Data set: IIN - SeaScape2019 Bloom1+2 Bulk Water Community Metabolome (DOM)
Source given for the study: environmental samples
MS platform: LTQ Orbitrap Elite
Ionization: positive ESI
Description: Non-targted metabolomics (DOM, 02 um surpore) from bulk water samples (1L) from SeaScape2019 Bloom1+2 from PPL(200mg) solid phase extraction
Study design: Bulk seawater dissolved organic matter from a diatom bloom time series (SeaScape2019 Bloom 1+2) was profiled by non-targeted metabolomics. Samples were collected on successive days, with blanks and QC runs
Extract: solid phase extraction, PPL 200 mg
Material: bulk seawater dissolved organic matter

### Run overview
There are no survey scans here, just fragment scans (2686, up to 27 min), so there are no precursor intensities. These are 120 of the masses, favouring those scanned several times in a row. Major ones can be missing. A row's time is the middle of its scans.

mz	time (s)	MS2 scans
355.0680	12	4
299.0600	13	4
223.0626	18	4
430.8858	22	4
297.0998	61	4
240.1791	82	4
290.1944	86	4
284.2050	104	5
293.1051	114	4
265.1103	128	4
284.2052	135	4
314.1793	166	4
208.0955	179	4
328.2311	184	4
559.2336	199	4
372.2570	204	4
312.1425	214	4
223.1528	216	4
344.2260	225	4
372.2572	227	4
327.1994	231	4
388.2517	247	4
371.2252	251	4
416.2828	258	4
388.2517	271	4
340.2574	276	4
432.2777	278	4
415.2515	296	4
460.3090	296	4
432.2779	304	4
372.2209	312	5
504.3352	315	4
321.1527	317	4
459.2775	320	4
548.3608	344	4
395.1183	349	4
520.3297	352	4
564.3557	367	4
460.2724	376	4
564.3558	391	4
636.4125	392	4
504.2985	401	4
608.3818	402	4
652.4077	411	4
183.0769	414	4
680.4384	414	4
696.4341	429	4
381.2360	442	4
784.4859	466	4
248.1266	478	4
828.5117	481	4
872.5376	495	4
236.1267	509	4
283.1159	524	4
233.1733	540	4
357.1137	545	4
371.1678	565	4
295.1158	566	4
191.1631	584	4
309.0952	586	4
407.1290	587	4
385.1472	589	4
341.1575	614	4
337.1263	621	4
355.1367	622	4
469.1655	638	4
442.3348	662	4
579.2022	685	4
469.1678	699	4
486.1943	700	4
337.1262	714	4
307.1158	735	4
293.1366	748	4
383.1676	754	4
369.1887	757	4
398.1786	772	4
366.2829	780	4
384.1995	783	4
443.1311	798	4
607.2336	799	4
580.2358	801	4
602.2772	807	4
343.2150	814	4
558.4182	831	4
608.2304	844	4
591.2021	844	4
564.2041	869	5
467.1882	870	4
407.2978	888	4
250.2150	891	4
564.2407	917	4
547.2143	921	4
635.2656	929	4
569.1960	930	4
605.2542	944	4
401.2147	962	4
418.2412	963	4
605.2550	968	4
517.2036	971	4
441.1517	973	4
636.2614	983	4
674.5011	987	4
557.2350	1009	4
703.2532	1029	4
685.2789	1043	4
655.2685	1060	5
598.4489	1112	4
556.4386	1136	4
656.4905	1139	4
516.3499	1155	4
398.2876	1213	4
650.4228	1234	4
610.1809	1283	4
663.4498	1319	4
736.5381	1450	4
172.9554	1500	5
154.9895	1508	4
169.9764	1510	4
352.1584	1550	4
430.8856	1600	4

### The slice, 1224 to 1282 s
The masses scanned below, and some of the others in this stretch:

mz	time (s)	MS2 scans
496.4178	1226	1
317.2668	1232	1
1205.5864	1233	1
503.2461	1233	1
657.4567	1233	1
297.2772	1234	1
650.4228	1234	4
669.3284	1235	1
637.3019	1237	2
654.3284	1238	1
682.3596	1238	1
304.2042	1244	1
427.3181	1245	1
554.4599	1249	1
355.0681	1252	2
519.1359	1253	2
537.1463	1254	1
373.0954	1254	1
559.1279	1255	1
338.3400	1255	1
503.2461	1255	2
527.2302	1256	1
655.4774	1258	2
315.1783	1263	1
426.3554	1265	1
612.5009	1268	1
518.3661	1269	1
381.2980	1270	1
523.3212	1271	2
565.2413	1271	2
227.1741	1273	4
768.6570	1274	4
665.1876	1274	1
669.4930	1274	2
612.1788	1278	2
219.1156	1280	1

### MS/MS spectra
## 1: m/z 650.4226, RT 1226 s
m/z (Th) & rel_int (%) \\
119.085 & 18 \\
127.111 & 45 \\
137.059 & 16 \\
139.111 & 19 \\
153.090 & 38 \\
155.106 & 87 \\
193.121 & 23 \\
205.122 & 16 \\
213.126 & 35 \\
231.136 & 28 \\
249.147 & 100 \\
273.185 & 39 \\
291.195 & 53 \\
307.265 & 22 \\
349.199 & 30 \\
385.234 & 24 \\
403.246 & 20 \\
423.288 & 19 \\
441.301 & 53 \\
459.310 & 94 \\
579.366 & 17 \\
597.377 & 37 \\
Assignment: Ion C36H60NO9+, likely [M+NH4]+ of C36H56O9; structure open.
Assigned peaks:
- 119.085 C9H11+
- 127.111 C8H15O+
- 137.059 C8H9O2+
- 139.111 C9H15O+
- 153.090 C9H13O2+
- 155.106 C9H15O2+
- 193.121 C12H17O2+
- 205.122 C13H17O2+
- 213.126 C15H17O+
- 249.147 C15H21O3+
- 273.185 C18H25O2+
- 291.195 C18H27O3+
- 349.199 C20H29O5+
- 403.246 C24H35O5+
- 459.310 C28H43O5+
- 579.366 C36H51O6+
- 597.377 C36H53O7+ (2 H2O + NH3 lost)

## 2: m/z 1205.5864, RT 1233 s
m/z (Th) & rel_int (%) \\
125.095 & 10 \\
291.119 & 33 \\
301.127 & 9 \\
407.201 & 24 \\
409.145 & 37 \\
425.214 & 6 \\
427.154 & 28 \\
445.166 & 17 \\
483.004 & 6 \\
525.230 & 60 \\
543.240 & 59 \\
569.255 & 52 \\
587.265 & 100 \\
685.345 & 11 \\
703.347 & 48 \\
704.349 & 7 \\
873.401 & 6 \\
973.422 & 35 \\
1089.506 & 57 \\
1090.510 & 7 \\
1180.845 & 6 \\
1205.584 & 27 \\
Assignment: Fragments with one fitting formula: 125.095 C8H13O+. Formula: undetermined. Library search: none.

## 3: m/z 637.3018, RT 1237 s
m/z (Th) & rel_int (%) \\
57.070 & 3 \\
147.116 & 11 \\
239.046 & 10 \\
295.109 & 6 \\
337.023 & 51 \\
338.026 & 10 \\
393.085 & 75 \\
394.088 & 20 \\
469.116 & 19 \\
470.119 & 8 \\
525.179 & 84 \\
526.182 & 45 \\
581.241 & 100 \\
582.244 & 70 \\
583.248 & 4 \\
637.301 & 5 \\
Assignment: Best ion formula, uncertain: C33H51O8P2+.
Possible structures for C33H50O8P2 [M+H]+ (probability):
- CC(C)(C)c1ccc(OP2(=O)OCC3(CO2)COP(=O)(Oc2ccc(C(C)(C)C)cc2C(C)(C)C)OC3)c(C(C)(C)C)c1 0.47
- other 0.53
Assigned peaks:
- 147.116 C11H15+
- 239.046 C11H12O4P+
- 295.109 C15H20O4P+
- 337.023 C11H15O8P2+
- 393.085 C15H23O8P2+
- 469.116 C21H27O8P2+
- 525.179 C25H35O8P2+
- 581.241 C29H43O8P2+ (C4H8 lost)
- 637.301 C33H51O8P2+ precursor

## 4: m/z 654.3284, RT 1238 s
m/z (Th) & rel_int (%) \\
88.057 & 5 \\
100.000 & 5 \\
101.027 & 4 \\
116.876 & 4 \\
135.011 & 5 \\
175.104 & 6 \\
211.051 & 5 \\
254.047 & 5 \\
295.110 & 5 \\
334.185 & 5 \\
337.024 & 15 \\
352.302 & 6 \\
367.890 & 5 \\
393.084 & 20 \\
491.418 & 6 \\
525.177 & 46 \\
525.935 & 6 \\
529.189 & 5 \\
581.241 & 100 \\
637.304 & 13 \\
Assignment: Tentatively CC(C)(C)c1ccc(OP2(=O)OCC3(CO2)COP(=O)(Oc2ccc(C(C)(C)C)cc2C(C)(C)C)OC3)c(C(C)(C)C)c1 (C33H50O8P2, [M+NH4]+).
Possible structures for C33H50O8P2 [M+NH4]+ (probability):
- CC(C)(C)c1ccc(OP2(=O)OCC3(CO2)COP(=O)(Oc2ccc(C(C)(C)C)cc2C(C)(C)C)OC3)c(C(C)(C)C)c1 0.67
- other 0.33
Assigned peaks:
- 211.051 C10H12O3P+
- 295.110 C22H15O+
- 337.024 C18H10O5P+
- 393.084 C15H23O8P2+
- 525.177 C25H35O8P2+
- 581.241 C29H43O8P2+ (C4H11N lost)
- 637.304 C33H51O8P2+ (NH3 lost)

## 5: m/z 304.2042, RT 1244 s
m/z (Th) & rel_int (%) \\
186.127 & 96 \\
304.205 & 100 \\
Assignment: Ion formula C22H26N+; adduct and structure open.
Assigned peaks:
- 186.127 C13H16N+
- 304.205 C22H26N+ precursor

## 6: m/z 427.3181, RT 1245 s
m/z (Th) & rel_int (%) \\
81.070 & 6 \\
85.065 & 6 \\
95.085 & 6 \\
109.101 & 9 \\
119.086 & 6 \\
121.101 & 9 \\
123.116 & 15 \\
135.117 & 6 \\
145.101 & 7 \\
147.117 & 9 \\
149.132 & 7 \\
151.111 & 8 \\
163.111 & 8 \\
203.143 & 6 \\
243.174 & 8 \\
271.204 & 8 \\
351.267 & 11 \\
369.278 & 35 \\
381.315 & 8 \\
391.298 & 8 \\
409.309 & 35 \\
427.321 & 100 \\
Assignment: Ion formula C28H43O3+; adduct and structure open.
Assigned peaks:
- 81.070 C6H9+
- 85.065 C5H9O+
- 95.085 C7H11+
- 109.101 C8H13+
- 119.086 C9H11+
- 121.101 C9H13+
- 123.116 C9H15+
- 135.117 C10H15+
- 145.101 C11H13+
- 147.117 C11H15+
- 149.132 C11H17+
- 151.111 C10H15O+
- 163.111 C11H15O+
- 203.143 C14H19O+
- 243.174 C17H23O+
- 271.204 C19H27O+
- 351.267 C25H35O+ (C3H8O2 lost)
- 369.278 C25H37O2+ (C3H6O lost)
- 391.298 C28H39O+ (2 H2O lost)
- 409.309 C28H41O2+ (H2O lost)
- 427.321 C28H43O3+ precursor

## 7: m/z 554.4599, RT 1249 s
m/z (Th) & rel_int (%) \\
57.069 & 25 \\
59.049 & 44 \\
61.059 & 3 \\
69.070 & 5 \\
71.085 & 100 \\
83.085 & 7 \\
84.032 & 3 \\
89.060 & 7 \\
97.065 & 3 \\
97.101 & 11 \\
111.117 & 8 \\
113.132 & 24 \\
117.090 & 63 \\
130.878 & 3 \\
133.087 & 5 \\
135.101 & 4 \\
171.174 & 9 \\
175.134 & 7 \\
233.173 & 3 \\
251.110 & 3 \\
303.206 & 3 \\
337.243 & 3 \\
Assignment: Ion C29H64NO8+, likely [M+NH4]+ of C29H60O8; structure open. Likely class: Organooxygen compounds.
Possible structures for C29H60O8 [M+NH4]+ (probability):
- CCCCCCCCOCC(C)OCC(C)OCC(C)OCC(C)OCC(C)OCC(C)OCC(C)O (in silico) 0.14
- CCCCC(CC)COCC(C)OCC(C)OCC(C)OCC(C)OCC(C)OCC(C)OCC(C)O (in silico) 0.06
- other 0.80
Assigned peaks:
- 57.069 C4H9+
- 59.049 C3H7O+
- 69.070 C5H9+
- 71.085 C5H11+
- 83.085 C6H11+
- 97.101 C7H13+
- 111.117 C8H15+
- 113.132 C8H17+
- 117.090 C6H13O2+
- 135.101 C6H15O3+
- 171.174 C11H23O+

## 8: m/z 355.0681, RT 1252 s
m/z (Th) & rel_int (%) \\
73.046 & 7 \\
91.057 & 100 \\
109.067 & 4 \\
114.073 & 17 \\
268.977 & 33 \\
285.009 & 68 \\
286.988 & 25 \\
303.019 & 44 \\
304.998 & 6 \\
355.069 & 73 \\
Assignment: Likely siloxane background ion. A better scan would help confirm this.

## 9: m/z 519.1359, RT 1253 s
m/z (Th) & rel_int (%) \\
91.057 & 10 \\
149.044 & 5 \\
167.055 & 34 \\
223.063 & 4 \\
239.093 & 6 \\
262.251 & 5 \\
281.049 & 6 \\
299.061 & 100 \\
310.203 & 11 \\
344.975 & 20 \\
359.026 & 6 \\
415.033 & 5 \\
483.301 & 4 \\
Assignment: Likely siloxane background ion.

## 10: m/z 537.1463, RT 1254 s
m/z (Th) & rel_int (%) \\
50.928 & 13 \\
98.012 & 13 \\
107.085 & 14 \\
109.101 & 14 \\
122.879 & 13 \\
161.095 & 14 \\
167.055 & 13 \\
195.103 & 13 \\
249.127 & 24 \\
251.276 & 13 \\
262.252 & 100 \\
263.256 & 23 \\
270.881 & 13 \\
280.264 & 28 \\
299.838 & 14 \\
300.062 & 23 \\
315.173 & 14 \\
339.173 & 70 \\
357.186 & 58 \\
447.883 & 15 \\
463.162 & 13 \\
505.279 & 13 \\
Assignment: Fragments with one fitting formula: 167.055 C6H7N4O2+, 161.095 C11H13O+, 109.101 C8H13+, 107.085 C8H11+. Formula: undetermined. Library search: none.

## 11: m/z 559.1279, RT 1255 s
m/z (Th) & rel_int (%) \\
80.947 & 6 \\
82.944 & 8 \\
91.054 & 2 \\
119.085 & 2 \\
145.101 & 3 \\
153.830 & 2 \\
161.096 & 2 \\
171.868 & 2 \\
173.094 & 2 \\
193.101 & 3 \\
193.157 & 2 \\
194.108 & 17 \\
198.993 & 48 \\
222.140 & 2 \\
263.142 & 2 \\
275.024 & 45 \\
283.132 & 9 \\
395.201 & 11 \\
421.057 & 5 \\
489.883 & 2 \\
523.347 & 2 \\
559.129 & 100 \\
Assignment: Fragments with one fitting formula: 145.101 C11H13+, 91.054 C7H7+. Formula: undetermined. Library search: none.

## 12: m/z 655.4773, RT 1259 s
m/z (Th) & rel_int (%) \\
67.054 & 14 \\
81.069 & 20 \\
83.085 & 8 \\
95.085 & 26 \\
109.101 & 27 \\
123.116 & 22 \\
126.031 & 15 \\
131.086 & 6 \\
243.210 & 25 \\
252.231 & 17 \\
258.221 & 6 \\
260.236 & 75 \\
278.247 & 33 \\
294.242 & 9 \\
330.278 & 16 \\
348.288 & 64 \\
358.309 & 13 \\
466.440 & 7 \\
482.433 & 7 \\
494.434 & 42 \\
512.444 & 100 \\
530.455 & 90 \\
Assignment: Ion C36H68N2O6P+, likely [M+H]+ of C36H67N2O6P; structure open. Likely class: Organic phosphoric acids and derivatives. A better scan would help confirm this.
Assigned peaks:
- 67.054 C5H7+
- 81.069 C6H9+
- 83.085 C6H11+
- 95.085 C7H11+
- 109.101 C8H13+
- 123.116 C9H15+
- 126.031 C2H9NO3P+
- 131.086 C10H11+
- 243.210 C18H27+
- 252.231 C16H30NO+
- 258.221 C18H28N+
- 260.236 C18H30N+
- 278.247 C18H32NO+
- 294.242 C18H32NO2+
- 330.278 C22H36NO+
- 348.288 C22H38NO2+
- 358.309 C24H40NO+
- 466.440 C33H56N+
- 482.433 C33H56NO+
- 494.434 C34H56NO+
- 512.444 C34H58NO2+
- 530.455 C34H60NO3+

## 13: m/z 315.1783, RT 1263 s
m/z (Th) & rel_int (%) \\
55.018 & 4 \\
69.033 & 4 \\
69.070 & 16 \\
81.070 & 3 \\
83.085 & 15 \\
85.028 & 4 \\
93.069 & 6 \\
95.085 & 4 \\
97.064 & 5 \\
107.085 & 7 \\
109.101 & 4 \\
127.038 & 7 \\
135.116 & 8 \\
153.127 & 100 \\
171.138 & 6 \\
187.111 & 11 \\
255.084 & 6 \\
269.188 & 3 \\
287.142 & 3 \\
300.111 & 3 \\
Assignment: Ion formula C16H27O6+; adduct and structure open.
Assigned peaks:
- 69.070 C5H9+
- 83.085 C6H11+
- 93.069 C7H9+
- 97.064 C6H9O+
- 107.085 C8H11+
- 109.101 C8H13+
- 127.038 C6H7O3+
- 135.116 C10H15+
- 153.127 C10H17O+
- 171.138 C10H19O2+
- 187.111 C13H15O+

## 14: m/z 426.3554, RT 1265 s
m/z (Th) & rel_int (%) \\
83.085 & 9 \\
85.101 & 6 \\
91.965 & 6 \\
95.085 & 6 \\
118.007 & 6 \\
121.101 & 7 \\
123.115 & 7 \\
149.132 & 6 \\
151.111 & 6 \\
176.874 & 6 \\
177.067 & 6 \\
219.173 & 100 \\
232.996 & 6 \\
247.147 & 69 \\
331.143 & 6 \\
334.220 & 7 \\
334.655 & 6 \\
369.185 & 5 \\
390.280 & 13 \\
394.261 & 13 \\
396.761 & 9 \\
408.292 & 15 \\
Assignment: Best ion formula, uncertain: C25H48NO4+.

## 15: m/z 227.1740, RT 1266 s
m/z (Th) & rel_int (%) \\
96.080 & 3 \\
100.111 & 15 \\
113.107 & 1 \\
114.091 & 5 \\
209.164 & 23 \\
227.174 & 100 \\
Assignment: Ion formula C12H23N2O2+; adduct and structure open.
Assigned peaks:
- 96.080 C6H10N+
- 100.111 C6H14N+
- 113.107 C6H13N2+
- 114.091 C6H12NO+
- 209.164 C12H21N2O+ (H2O lost)
- 227.174 C12H23N2O2+ precursor

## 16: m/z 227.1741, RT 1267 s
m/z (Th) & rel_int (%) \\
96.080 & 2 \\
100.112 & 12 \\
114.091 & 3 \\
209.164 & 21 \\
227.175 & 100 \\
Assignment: Ion formula C12H23N2O2+; adduct and structure open.
Assigned peaks:
- 96.080 C6H10N+
- 100.112 C6H14N+
- 114.091 C6H12NO+
- 209.164 C12H21N2O+ (H2O lost)
- 227.175 C12H23N2O2+ precursor

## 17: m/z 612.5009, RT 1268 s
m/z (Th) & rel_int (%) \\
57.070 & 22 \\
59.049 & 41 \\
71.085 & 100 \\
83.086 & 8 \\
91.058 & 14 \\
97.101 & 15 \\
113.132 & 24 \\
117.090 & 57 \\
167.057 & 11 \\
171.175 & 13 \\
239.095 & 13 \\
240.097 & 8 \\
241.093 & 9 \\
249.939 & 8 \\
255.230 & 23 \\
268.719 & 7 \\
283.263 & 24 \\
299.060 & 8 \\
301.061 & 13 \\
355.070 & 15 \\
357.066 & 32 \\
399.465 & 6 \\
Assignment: Ion C32H70NO9+, likely [M+NH4]+ of C32H66O9; structure open. Likely class: Organooxygen compounds.
Possible structures for C32H66O9 [M+NH4]+ (probability):
- CCCCCCCCOCC(C)OCC(C)OCC(C)OCC(C)OCC(C)OCC(C)OCC(C)OCC(C)O (in silico) 0.19
- other 0.81
Assigned peaks:
- 57.070 C4H9+
- 59.049 C3H7O+
- 71.085 C5H11+
- 83.086 C6H11+
- 97.101 C7H13+
- 113.132 C8H17+
- 117.090 C6H13O2+
- 167.057 C8H9NO3+•
- 255.230 C16H31O2+
- 283.263 C18H35O2+

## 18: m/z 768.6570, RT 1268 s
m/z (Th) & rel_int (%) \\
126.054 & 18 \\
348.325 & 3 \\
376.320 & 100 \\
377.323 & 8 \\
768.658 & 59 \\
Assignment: Best ion formula, uncertain: C48H86N3O4+.
Assigned peaks:
- 126.054 C6H8NO2+
- 376.320 C24H42NO2+
- 768.658 C48H86N3O4+ precursor

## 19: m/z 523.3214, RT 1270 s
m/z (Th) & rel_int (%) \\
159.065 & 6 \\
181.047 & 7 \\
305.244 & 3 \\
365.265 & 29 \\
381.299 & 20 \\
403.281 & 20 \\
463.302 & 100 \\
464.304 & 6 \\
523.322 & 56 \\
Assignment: Ion C27H48NaO8+, likely [M+Na]+ of C27H48O8; structure open.
Assigned peaks:
- 159.065 C7H11O4+
- 181.047 C7H10NaO4+
- 365.265 C20H38NaO4+
- 381.299 C23H41O4+
- 403.281 C23H40NaO4+
- 463.302 C25H44NaO6+ (C2H4O2 lost)
- 523.322 C27H48NaO8+ precursor

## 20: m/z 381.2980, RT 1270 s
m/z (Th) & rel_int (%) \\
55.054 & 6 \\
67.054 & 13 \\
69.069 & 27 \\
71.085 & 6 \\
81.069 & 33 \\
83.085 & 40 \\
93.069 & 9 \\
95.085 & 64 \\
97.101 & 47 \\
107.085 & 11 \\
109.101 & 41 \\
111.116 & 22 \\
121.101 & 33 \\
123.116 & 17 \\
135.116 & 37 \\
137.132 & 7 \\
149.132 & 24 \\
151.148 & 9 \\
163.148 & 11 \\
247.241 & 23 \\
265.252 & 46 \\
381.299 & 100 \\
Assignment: Ion formula C23H41O4+; adduct and structure open. Likely class: Glycerolipids.
Assigned peaks:
- 55.054 C4H7+
- 67.054 C5H7+
- 69.069 C5H9+
- 71.085 C5H11+
- 81.069 C6H9+
- 83.085 C6H11+
- 93.069 C7H9+
- 95.085 C7H11+
- 97.101 C7H13+
- 107.085 C8H11+
- 109.101 C8H13+
- 111.116 C8H15+
- 121.101 C9H13+
- 123.116 C9H15+
- 135.116 C10H15+
- 137.132 C10H17+
- 149.132 C11H17+
- 151.148 C11H19+
- 163.148 C12H19+
- 247.241 C18H31+
- 265.252 C18H33O+
- 381.299 C23H41O4+ precursor

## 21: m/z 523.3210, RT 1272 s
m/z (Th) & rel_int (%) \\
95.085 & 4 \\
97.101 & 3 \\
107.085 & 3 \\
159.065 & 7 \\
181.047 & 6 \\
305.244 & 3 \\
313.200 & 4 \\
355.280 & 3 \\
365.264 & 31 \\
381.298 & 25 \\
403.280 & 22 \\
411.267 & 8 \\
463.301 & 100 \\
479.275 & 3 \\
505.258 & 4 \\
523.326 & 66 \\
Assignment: Precursor loses C2H4O2 to 463.301. Fragments with one fitting formula: 159.065 C7H11O4+. Ranked ion formulas (unconfirmed): C27H48NaO8+ 0.27. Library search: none.

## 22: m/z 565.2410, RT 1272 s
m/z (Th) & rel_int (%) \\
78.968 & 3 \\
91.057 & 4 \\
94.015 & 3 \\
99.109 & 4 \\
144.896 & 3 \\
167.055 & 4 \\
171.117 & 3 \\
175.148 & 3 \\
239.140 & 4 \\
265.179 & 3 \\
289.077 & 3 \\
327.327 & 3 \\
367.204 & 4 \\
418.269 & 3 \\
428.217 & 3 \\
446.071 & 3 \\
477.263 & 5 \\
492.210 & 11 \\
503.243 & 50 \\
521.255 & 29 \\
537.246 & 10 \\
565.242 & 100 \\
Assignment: Fragments with one fitting formula: 167.055 C6H7N4O2+. Formula: undetermined. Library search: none.

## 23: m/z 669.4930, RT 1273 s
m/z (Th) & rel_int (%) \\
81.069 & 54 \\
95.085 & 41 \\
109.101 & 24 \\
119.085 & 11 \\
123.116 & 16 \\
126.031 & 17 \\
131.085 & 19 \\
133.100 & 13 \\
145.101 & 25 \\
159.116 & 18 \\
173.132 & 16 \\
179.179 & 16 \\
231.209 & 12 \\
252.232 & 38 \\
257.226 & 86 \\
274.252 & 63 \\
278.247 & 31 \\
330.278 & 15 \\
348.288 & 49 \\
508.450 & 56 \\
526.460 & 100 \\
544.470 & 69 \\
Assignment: Likely the lipid PE-Cer 35:4;O2 (C37H69N2O6P, [M+H]+). A better scan would help confirm this.
Assigned peaks:
- 81.069 C6H9+
- 95.085 C7H11+
- 109.101 C8H13+
- 119.085 C9H11+
- 123.116 C9H15+
- 126.031 C2H9NO3P+
- 131.085 C10H11+
- 133.100 C10H13+
- 145.101 C11H13+
- 159.116 C12H15+
- 173.132 C13H17+
- 179.179 C13H23+
- 252.232 C16H30NO+
- 257.226 C19H29+
- 274.252 C19H32N+
- 278.247 C18H32NO+
- 330.278 C22H36NO+
- 348.288 C22H38NO2+
- 508.450 C35H58NO+
- 526.460 C35H60NO2+
- 544.470 C35H62NO3+

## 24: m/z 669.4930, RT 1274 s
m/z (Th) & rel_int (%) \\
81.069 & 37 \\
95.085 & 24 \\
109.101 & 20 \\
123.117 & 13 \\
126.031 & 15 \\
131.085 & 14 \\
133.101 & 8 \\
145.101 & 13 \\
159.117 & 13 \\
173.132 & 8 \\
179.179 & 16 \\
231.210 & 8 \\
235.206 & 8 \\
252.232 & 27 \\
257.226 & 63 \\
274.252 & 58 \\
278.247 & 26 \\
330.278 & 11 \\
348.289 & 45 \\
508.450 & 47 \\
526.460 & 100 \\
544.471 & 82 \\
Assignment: A weak lead: PE-Cer 35:4;O2, C37H69N2O6P, [M+H]+.
Assigned peaks:
- 81.069 C6H9+
- 95.085 C7H11+
- 109.101 C8H13+
- 123.117 C9H15+
- 126.031 C2H9NO3P+
- 131.085 C10H11+
- 133.101 C10H13+
- 145.101 C11H13+
- 159.117 C12H15+
- 173.132 C13H17+
- 179.179 C13H23+
- 231.210 C17H27+
- 252.232 C16H30NO+
- 257.226 C19H29+
- 274.252 C19H32N+
- 278.247 C18H32NO+
- 330.278 C22H36NO+
- 348.289 C22H38NO2+
- 508.450 C35H58NO+
- 526.460 C35H60NO2+
- 544.471 C35H62NO3+

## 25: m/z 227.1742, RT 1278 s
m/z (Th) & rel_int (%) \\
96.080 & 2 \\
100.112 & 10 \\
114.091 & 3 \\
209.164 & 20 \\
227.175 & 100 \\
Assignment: Ion formula C12H23N2O2+; adduct and structure open.
Assigned peaks:
- 96.080 C6H10N+
- 100.112 C6H14N+
- 114.091 C6H12NO+
- 209.164 C12H21N2O+ (H2O lost)
- 227.175 C12H23N2O2+ precursor

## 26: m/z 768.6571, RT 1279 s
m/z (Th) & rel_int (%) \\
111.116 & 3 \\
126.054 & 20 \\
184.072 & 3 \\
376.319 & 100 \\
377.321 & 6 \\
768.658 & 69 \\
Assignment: Best ion formula, uncertain: C48H86N3O4+.
Assigned peaks:
- 126.054 C6H8NO2+
- 376.319 C24H42NO2+
- 768.658 C48H86N3O4+ precursor

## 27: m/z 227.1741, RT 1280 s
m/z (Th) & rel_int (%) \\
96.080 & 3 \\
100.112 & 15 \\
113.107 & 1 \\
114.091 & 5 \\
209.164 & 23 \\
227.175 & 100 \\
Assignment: Ion formula C12H23N2O2+; adduct and structure open.
Assigned peaks:
- 96.080 C6H10N+
- 100.112 C6H14N+
- 114.091 C6H12NO+
- 209.164 C12H21N2O+ (H2O lost)
- 227.175 C12H23N2O2+ precursor

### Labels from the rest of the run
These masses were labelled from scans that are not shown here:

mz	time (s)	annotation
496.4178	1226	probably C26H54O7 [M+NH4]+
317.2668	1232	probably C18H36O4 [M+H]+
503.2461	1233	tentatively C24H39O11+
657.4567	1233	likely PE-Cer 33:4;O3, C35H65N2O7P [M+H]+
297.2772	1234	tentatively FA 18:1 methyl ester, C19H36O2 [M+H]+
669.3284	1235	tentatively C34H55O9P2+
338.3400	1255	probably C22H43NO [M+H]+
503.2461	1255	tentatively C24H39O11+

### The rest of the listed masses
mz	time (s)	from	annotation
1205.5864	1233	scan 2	unlabelled
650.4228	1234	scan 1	probably C36H56O9 [M+NH4]+
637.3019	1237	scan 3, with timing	probably [M+H]+ of the molecule that gives 654.3284 (C33H50O8P2), usually a lab contaminant
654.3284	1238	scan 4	tentatively CC(C)(C)c1ccc(OP2(=O)OCC3(CO2)COP(=O)(Oc2ccc(C(C)(C)C)cc2C(C)(C)C)OC3)c(C(C)(C)C)c1, C33H50O8P2 [M+NH4]+, usually a lab contaminant
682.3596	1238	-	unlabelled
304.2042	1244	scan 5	C22H26N+
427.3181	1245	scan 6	C28H43O3+
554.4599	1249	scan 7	probably C29H60O8 [M+NH4]+
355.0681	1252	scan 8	probably a siloxane background ion
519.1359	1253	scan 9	probably a siloxane background ion
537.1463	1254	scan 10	unlabelled
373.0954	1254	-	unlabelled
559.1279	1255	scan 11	unlabelled
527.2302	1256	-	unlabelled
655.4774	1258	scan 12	probably C36H67N2O6P [M+H]+
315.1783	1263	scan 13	C16H27O6+
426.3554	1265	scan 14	tentatively C25H48NO4+
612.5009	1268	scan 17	probably C32H66O9 [M+NH4]+
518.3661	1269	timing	probably [M+NH4]+ of the molecule that gives 523.3212 (C27H48O8)
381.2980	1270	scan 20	C23H41O4+
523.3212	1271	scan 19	probably C27H48O8 [M+Na]+
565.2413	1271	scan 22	unlabelled
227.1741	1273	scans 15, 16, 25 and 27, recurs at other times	C12H23N2O2+ (perhaps background, or a peak's tail)
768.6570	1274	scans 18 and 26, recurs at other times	tentatively C48H86N3O4+ (perhaps background, or a peak's tail)
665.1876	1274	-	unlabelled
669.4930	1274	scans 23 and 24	likely PE-Cer 35:4;O2, C37H69N2O6P [M+H]+
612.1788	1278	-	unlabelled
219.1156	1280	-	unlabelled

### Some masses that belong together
- At 1238 s, 2 masses probably come from one molecule, tentatively CC(C)(C)c1ccc(OP2(=O)OCC3(CO2)COP(=O)(Oc2ccc(C(C)(C)C)cc2C(C)(C)C)OC3)c(C(C)(C)C)c1 (C33H50O8P2), usually a lab contaminant: 654.3284 [M+NH4]+ and 637.3019 [M+H]+.
- At 1271 s, 2 masses probably come from one molecule, C27H48O8: 523.3212 [M+Na]+ and 518.3661 [M+NH4]+.